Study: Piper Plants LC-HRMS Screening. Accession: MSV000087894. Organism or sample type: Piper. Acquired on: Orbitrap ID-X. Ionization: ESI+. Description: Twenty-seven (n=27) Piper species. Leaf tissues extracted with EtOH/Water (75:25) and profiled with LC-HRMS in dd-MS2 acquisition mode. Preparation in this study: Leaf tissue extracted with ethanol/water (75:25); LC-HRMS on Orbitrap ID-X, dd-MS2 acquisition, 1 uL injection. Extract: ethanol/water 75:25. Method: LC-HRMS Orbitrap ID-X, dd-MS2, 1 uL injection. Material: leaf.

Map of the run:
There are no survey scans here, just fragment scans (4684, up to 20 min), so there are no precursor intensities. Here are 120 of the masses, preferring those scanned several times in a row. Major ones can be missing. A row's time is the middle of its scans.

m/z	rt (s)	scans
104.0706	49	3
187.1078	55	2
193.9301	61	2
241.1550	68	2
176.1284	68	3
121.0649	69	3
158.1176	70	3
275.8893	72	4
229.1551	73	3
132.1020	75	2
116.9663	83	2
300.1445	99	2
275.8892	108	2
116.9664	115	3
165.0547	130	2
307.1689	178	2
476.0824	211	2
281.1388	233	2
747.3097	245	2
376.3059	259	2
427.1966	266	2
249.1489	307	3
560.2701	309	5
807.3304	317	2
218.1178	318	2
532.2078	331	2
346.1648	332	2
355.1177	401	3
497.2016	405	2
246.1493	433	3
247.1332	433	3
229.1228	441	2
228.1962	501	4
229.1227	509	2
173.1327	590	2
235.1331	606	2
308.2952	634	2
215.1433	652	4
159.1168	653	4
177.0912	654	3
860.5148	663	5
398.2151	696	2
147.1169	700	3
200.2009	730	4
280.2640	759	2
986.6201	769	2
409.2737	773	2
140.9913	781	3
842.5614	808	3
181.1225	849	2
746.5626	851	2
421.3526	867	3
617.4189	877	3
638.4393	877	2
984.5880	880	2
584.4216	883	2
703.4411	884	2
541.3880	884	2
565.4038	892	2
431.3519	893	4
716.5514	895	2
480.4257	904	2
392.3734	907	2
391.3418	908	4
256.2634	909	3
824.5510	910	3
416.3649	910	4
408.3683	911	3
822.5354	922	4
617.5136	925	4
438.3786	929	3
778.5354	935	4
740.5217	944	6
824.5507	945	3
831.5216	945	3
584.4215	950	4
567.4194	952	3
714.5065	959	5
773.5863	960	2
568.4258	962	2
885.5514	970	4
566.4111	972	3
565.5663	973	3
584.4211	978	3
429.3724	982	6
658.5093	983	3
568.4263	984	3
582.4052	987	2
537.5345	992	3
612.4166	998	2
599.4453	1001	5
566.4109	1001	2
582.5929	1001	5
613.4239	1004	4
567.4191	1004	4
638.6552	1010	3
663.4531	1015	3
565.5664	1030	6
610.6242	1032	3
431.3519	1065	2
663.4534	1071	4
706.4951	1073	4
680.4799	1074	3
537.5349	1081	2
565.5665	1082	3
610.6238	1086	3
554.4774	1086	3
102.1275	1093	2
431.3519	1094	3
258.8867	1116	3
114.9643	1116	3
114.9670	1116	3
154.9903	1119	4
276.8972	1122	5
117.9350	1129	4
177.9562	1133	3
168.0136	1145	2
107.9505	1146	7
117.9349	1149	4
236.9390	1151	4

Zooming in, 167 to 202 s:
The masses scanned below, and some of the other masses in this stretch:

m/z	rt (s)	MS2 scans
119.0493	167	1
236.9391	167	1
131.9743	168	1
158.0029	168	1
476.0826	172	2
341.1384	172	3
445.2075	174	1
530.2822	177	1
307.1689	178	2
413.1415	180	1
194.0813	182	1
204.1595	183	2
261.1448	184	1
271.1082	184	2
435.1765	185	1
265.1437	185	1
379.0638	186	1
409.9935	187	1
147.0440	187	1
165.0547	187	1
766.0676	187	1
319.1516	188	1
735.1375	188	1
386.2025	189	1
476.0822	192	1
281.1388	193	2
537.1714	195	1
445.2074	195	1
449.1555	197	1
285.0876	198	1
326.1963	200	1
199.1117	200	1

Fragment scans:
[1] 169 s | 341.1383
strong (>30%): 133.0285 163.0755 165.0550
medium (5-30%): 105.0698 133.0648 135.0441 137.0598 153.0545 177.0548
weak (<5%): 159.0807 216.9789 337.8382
The ion is C20H21O5+. (p = 1.00).
Fragment ions:
  105.0698 = C8H9+
  133.0285 = C8H5O2+
  133.0648 = C9H9O+
  135.0441 = C8H7O2+
  137.0598 = C8H9O2+
  153.0545 = C8H9O3+
  163.0755 = C10H11O2+
  165.0550 = C9H9O3+
  177.0548 = C10H9O3+

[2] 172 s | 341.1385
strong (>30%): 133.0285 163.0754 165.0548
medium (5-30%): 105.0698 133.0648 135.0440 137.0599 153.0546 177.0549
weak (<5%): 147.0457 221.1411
The ion is C20H21O5+. (p = 1.00).
Fragment ions:
  105.0698 = C8H9+
  133.0285 = C8H5O2+
  133.0648 = C9H9O+
  135.0440 = C8H7O2+
  137.0599 = C8H9O2+
  153.0546 = C8H9O3+
  163.0754 = C10H11O2+
  165.0548 = C9H9O3+
  177.0549 = C10H9O3+

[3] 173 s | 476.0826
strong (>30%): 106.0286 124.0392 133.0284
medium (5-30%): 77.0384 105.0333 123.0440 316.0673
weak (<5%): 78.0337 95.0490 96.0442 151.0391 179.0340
Level 4: C21H18NO12+.
Fragment ions:
  77.0384 = C6H5+
  105.0333 = C7H5O+
  123.0440 = C7H7O2+
  133.0284 = C8H5O2+

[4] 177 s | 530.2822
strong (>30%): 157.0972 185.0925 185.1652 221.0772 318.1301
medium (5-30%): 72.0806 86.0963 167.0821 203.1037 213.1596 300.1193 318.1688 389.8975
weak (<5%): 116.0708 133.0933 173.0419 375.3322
Fragments with one fitting formula: 157.0972 C7H13N2O2+, 86.0963 C5H12N+, 72.0806 C4H10N+. Often a marker: 86.0963 (leucine or isoleucine immonium); isomers are possible. No formula scored well. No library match.

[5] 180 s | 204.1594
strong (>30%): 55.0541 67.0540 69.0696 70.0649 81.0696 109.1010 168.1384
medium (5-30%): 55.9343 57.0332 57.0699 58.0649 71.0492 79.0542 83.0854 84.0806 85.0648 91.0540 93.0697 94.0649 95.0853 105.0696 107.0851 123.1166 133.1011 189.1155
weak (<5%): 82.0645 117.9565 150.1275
Tentatively the lipid SPB 10:1;O3 (C10H21NO3, [M+H]+). (p = 0.59).
Fragment ions:
  55.0541 = C4H7+
  57.0332 = C3H5O+
  57.0699 = C4H9+
  58.0649 = C3H8N+
  67.0540 = C5H7+
  69.0696 = C5H9+
  70.0649 = C4H8N+
  71.0492 = C4H7O+
  79.0542 = C6H7+
  81.0696 = C6H9+
  82.0645 = C5H8N+
  83.0854 = C6H11+
  84.0806 = C5H10N+
  85.0648 = C5H9O+
  91.0540 = C7H7+
  93.0697 = C7H9+
  94.0649 = C6H8N+
  95.0853 = C7H11+
  105.0696 = C8H9+
  107.0851 = C8H11+
  109.1010 = C8H13+
  123.1166 = C9H15+
  133.1011 = C10H13+
  150.1275 = C10H16N+ loss of 3 H2O
  168.1384 = C10H18NO+ loss of 2 H2O

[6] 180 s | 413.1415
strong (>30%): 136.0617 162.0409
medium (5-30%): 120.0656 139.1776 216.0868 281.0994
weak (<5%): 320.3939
[M+H]+ of C15H20N6O8, probably N6-Threonylcarbamoyladenosine, CC(O)C(NC(=O)Nc1ncnc2c1ncn2C1OC(CO)C(O)C1O)C(=O)O. (p = 0.75). Class: Purine nucleosides.
Ranked candidates for C15H20N6O8 [M+H]+:
  N6-Threonylcarbamoyladenosine, CC(O)C(NC(=O)Nc1ncnc2c1ncn2C1OC(CO)C(O)C1O)C(=O)O 75%
  not listed 25%
Fragment ions:
  120.0656 = C4H10NO3+
  136.0617 = C5H6N5+ protonated adenine
  162.0409 = C6H4N5O+
  281.0994 = C10H13N6O4+

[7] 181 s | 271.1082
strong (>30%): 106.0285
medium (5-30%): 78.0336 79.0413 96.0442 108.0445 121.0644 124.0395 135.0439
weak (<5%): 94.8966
Likely formula C15H14N2O3 ([M+H]+, ion C15H15N2O3+). (p = 0.97).
Ranked candidates for C15H14N2O3 [M+H]+:
  N-[2-(4-methoxyphenyl)-2-oxoethyl]pyridine-3-carboxamide, COc1ccc(C(=O)CNC(=O)c2cccnc2)cc1 12%
  N-[2-(3-methoxyphenyl)-2-oxoethyl]pyridine-3-carboxamide, COc1cccc(C(=O)CNC(=O)c2cccnc2)c1 5%
  not listed 83%
Fragment ions:
  78.0336 = C5H4N+
  96.0442 = C5H6NO+
  106.0285 = C6H4NO+
  108.0445 = C6H6NO+
  121.0644 = C8H9O+
  124.0395 = C6H6NO2+
  135.0439 = C8H7O2+

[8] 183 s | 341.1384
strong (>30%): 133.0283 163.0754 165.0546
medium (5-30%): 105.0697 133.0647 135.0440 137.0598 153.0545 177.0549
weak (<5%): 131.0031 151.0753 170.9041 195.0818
The ion is C20H21O5+. (p = 1.00).
Fragment ions:
  105.0697 = C8H9+
  133.0283 = C8H5O2+
  133.0647 = C9H9O+
  135.0440 = C8H7O2+
  137.0598 = C8H9O2+
  151.0753 = C9H11O2+
  153.0545 = C8H9O3+
  163.0754 = C10H11O2+
  165.0546 = C9H9O3+
  177.0549 = C10H9O3+

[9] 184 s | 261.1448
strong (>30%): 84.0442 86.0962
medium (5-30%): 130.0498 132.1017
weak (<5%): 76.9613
Likely formula C11H20N2O5 ([M+H]+, ion C11H21N2O5+). (p = 0.99). Class: Carboxylic acids and derivatives.
Ranked candidates for C11H20N2O5 [M+H]+:
  gamma-Glutamylleucine, CC(C)CC(NC(=O)CCC(N)C(=O)O)C(=O)O 19%
  gamma-Glu-Ile, CCC(C)C(NC(=O)CCC(N)C(=O)O)C(=O)O 11%
  Glu-Leu, CC(C)CC(NC(=O)C(N)CCC(=O)O)C(=O)O 9%
  not listed 61%
Fragment ions:
  84.0442 = C4H6NO+
  86.0962 = C5H12N+
  130.0498 = C5H8NO3+
  132.1017 = C6H14NO2+

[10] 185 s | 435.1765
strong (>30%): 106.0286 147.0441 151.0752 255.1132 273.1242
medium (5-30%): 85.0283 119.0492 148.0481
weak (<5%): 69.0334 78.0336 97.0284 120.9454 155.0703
Losses from the precursor: C6H10O5 to 273.1242, C6H12O6 to 255.1132. Fragments with one fitting formula: 85.0283 C4H5O2+. No formula scored well. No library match.

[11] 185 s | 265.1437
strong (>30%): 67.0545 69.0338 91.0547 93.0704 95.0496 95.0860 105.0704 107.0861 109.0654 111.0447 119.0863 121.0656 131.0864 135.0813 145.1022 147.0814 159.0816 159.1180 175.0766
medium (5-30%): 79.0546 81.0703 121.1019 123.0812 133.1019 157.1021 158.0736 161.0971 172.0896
Losses from the precursor: C5H8O4 to 133.1019, C6H10O4 to 119.0863. Fragments with one fitting formula: 95.0860 C7H11+, 95.0496 C6H7O+, 93.0704 C7H9+, 91.0547 C7H7+, 81.0703 C6H9+, 79.0546 C6H7+, 69.0338 C4H5O+, 67.0545 C5H7+. Often a marker: 91.0547 (benzyl or tropylium); isomers are possible. No formula scored well. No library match.

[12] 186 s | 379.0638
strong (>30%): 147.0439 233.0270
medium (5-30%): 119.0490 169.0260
[M+Na]+ of C15H16O10; best candidate, uncertain: Coumaroyl + C6H9O8, O=C(C=Cc1ccc(O)cc1)OC(C(=O)O)C(O)C(O)C(O)C(=O)O. (p = 0.67).
Ranked candidates for C15H16O10 [M+Na]+:
  Coumaroyl + C6H9O8, O=C(C=Cc1ccc(O)cc1)OC(C(=O)O)C(O)C(O)C(O)C(=O)O 67%
  not listed 33%
Fragment ions:
  119.0490 = C8H7O+
  147.0439 = C9H7O2+
  169.0260 = C9H6NaO2+
  233.0270 = C6H10NaO8+

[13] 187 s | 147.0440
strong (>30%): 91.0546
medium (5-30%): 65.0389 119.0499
The ion is C9H7O2+. (p = 1.00).
Fragment ions:
  65.0389 = C5H5+ loss of C4H2O2
  91.0546 = C7H7+ loss of C2O2
  119.0499 = C8H7O+ loss of CO

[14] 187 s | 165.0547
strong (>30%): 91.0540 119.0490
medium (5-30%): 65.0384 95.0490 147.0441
The ion is C9H9O3+. (p = 1.00). Class: Cinnamic acids and derivatives.
Fragment ions:
  65.0384 = C5H5+
  91.0540 = C7H7+ loss of C2H2O3
  95.0490 = C6H7O+ loss of C3H2O2
  119.0490 = C8H7O+ loss of CH2O2
  147.0441 = C9H7O2+ loss of H2O

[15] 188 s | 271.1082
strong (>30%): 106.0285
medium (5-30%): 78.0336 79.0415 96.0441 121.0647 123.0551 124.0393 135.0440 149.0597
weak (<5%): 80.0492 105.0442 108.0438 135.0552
Likely formula C15H14N2O3 ([M+H]+, ion C15H15N2O3+). (p = 0.97).
Ranked candidates for C15H14N2O3 [M+H]+:
  N-[2-(4-methoxyphenyl)-2-oxoethyl]pyridine-3-carboxamide, COc1ccc(C(=O)CNC(=O)c2cccnc2)cc1 12%
  N-[2-(3-methoxyphenyl)-2-oxoethyl]pyridine-3-carboxamide, COc1cccc(C(=O)CNC(=O)c2cccnc2)c1 5%
  not listed 83%
Fragment ions:
  78.0336 = C5H4N+
  96.0441 = C5H6NO+
  106.0285 = C6H4NO+
  121.0647 = C8H9O+
  123.0551 = C6H7N2O+
  124.0393 = C6H6NO2+
  135.0440 = C8H7O2+
  149.0597 = C9H9O2+

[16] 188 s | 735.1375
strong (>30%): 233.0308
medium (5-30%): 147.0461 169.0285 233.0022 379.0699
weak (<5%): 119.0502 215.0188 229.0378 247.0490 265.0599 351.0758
Comes out with scan 12, and together they fit one molecule, C15H16O10, as [M+Na]+ there and [2M+Na]+ here. So this ion is probably C30H32NaO20+.

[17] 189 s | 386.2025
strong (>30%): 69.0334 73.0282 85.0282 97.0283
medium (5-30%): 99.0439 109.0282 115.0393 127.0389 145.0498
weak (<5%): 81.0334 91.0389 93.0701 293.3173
Likely formula C15H28O10 ([M+NH4]+, ion C15H32NO10+). (p = 0.97).
Fragment ions:
  69.0334 = C4H5O+
  73.0282 = C3H5O2+
  81.0334 = C5H5O+
  85.0282 = C4H5O2+
  97.0283 = C5H5O2+
  99.0439 = C5H7O2+
  109.0282 = C6H5O2+
  115.0393 = C5H7O3+
  127.0389 = C6H7O3+
  145.0498 = C6H9O4+

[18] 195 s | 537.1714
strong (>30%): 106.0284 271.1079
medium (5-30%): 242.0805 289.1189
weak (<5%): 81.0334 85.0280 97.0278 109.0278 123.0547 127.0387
Formula candidates: C24H29N2O12+ 0.72. If C24H29N2O12+: assigned ions: 289.1189 C15H17N2O4+, 271.1079 C15H15N2O3+, 242.0805 C14H12NO3+, 106.0284 C6H4NO+. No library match.

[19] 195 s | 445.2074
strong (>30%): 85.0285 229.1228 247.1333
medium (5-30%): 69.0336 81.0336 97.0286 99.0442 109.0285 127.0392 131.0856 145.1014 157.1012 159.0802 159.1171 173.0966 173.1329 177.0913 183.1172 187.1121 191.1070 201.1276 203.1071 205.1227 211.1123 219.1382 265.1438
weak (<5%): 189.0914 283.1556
Likely formula C21H32O10 ([M+H]+, ion C21H33O10+). (p = 0.98).
Fragment ions:
  69.0336 = C4H5O+
  81.0336 = C5H5O+
  85.0285 = C4H5O2+
  97.0286 = C5H5O2+
  99.0442 = C5H7O2+
  109.0285 = C6H5O2+
  127.0392 = C6H7O3+
  131.0856 = C10H11+
  145.1014 = C11H13+
  157.1012 = C12H13+
  159.0802 = C11H11O+
  159.1171 = C12H15+
  173.0966 = C12H13O+
  173.1329 = C13H17+
  177.0913 = C11H13O2+
  183.1172 = C14H15+
  187.1121 = C13H15O+
  189.0914 = C12H13O2+
  191.1070 = C12H15O2+
  201.1276 = C14H17O+
  203.1071 = C13H15O2+
  205.1227 = C13H17O2+
  211.1123 = C15H15O+
  219.1382 = C14H19O2+
  229.1228 = C15H17O2+
  247.1333 = C15H19O3+
  265.1438 = C15H21O4+

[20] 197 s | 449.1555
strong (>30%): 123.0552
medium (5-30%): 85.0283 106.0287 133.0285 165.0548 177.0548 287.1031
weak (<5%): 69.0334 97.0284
Losses from the precursor: C6H10O5 to 287.1031. Formula candidates: C21H25N2O9+ 0.88. Top candidate: [M+H]+ of C21H24N2O9. If C21H25N2O9+: assigned ions: 287.1031 C15H15N2O4+, 177.0548 C10H9O3+, 165.0548 C9H9O3+, 133.0285 C8H5O2+, 123.0552 C6H7N2O+, 106.0287 C6H4NO+, 85.0283 C4H5O2+. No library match.

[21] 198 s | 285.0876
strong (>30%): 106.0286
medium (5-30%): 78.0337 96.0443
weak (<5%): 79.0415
Likely formula C15H12N2O4 ([M+H]+, ion C15H13N2O4+). (p = 0.74).
Fragment ions:
  78.0337 = C5H4N+
  96.0443 = C5H6NO+
  106.0286 = C6H4NO+

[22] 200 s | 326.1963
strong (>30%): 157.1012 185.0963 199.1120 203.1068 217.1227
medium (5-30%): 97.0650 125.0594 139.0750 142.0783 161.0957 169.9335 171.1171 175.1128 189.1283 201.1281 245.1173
Likely formula C17H24O5 ([M+NH4]+, ion C17H28NO5+). (p = 0.90). Class: Prenol lipids.
Ranked candidates for C17H24O5 [M+NH4]+:
  C=C1C(=O)OC2C1CCC(C)=C(CCC(=O)OCC)C2(C)O 44%
  C=C1C(=O)OC2C1CCC(C)=C(CCC(=O)O)C2(C)OCC 7%
  not listed 49%
Fragment ions:
  97.0650 = C6H9O+
  125.0594 = C7H9O2+
  139.0750 = C8H11O2+
  157.1012 = C12H13+
  161.0957 = C11H13O+
  171.1171 = C13H15+
  199.1120 = C14H15O+
  201.1281 = C14H17O+
  217.1227 = C14H17O2+
  245.1173 = C15H17O3+

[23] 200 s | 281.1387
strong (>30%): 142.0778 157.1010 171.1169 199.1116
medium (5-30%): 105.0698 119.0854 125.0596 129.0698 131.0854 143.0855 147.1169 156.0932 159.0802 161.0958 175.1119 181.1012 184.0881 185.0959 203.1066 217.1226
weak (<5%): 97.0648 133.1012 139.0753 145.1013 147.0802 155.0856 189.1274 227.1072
The ion is C15H21O5+. (p = 1.00). Class: Prenol lipids.
Fragment ions:
  105.0698 = C8H9+
  119.0854 = C9H11+
  125.0596 = C7H9O2+
  129.0698 = C10H9+
  131.0854 = C10H11+
  133.1012 = C10H13+
  139.0753 = C8H11O2+
  142.0778 = C11H10+•
  143.0855 = C11H11+
  145.1013 = C11H13+
  147.0802 = C10H11O+
  147.1169 = C11H15+
  156.0932 = C12H12+•
  157.1010 = C12H13+
  159.0802 = C11H11O+
  161.0958 = C11H13O+
  171.1169 = C13H15+
  175.1119 = C12H15O+
  181.1012 = C14H13+
  185.0959 = C13H13O+
  199.1116 = C14H15O+
  203.1066 = C13H15O2+ loss of C2H6O3
  217.1226 = C14H17O2+ loss of CH2O2 + H2O
  227.1072 = C15H15O2+ loss of 3 H2O

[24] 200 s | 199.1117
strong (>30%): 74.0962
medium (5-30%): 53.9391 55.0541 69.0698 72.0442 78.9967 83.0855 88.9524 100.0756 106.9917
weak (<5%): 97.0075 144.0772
Fragments with one fitting formula: 74.0962 C4H12N+, 55.0541 C4H7+. No formula scored well. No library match.

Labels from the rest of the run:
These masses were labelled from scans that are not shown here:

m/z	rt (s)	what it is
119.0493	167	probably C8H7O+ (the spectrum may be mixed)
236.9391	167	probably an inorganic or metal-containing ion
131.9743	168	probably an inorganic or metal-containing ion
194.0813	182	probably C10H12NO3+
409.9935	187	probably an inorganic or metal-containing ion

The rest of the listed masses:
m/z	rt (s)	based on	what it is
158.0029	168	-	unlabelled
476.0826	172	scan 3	C21H18NO12+
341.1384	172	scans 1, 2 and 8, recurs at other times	C20H21O5+ (perhaps background, or a peak's tail)
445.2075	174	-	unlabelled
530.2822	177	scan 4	unlabelled
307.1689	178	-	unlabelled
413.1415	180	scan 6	likely N6-Threonylcarbamoyladenosine, C15H20N6O8 [M+H]+
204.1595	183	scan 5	tentatively SPB 10:1;O3, C10H21NO3 [M+H]+
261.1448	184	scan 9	probably C11H20N2O5 [M+H]+
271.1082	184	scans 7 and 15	probably C15H14N2O3 [M+H]+
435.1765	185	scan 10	unlabelled
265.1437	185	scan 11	unlabelled
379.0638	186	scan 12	tentatively Coumaroyl + C6H9O8, C15H16O10 [M+Na]+
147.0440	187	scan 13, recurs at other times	C9H7O2+ (perhaps background, or a peak's tail)
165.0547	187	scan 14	C9H9O3+
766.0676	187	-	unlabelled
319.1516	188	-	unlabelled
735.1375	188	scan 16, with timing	probably [2M+Na]+ of the molecule that gives 379.0638 (tentatively Coumaroyl + C6H9O8)
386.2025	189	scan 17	probably C15H28O10 [M+NH4]+
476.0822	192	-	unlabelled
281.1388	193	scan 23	C15H21O5+
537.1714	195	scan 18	unlabelled
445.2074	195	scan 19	probably C21H32O10 [M+H]+
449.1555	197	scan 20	unlabelled
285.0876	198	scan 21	probably C15H12N2O4 [M+H]+
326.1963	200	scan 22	probably C17H24O5 [M+NH4]+
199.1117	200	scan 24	unlabelled

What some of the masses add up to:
- At 186 s, 2 masses probably come from one molecule, tentatively Coumaroyl + C6H9O8 (C15H16O10): 379.0638 [M+Na]+ and 735.1375 [2M+Na]+.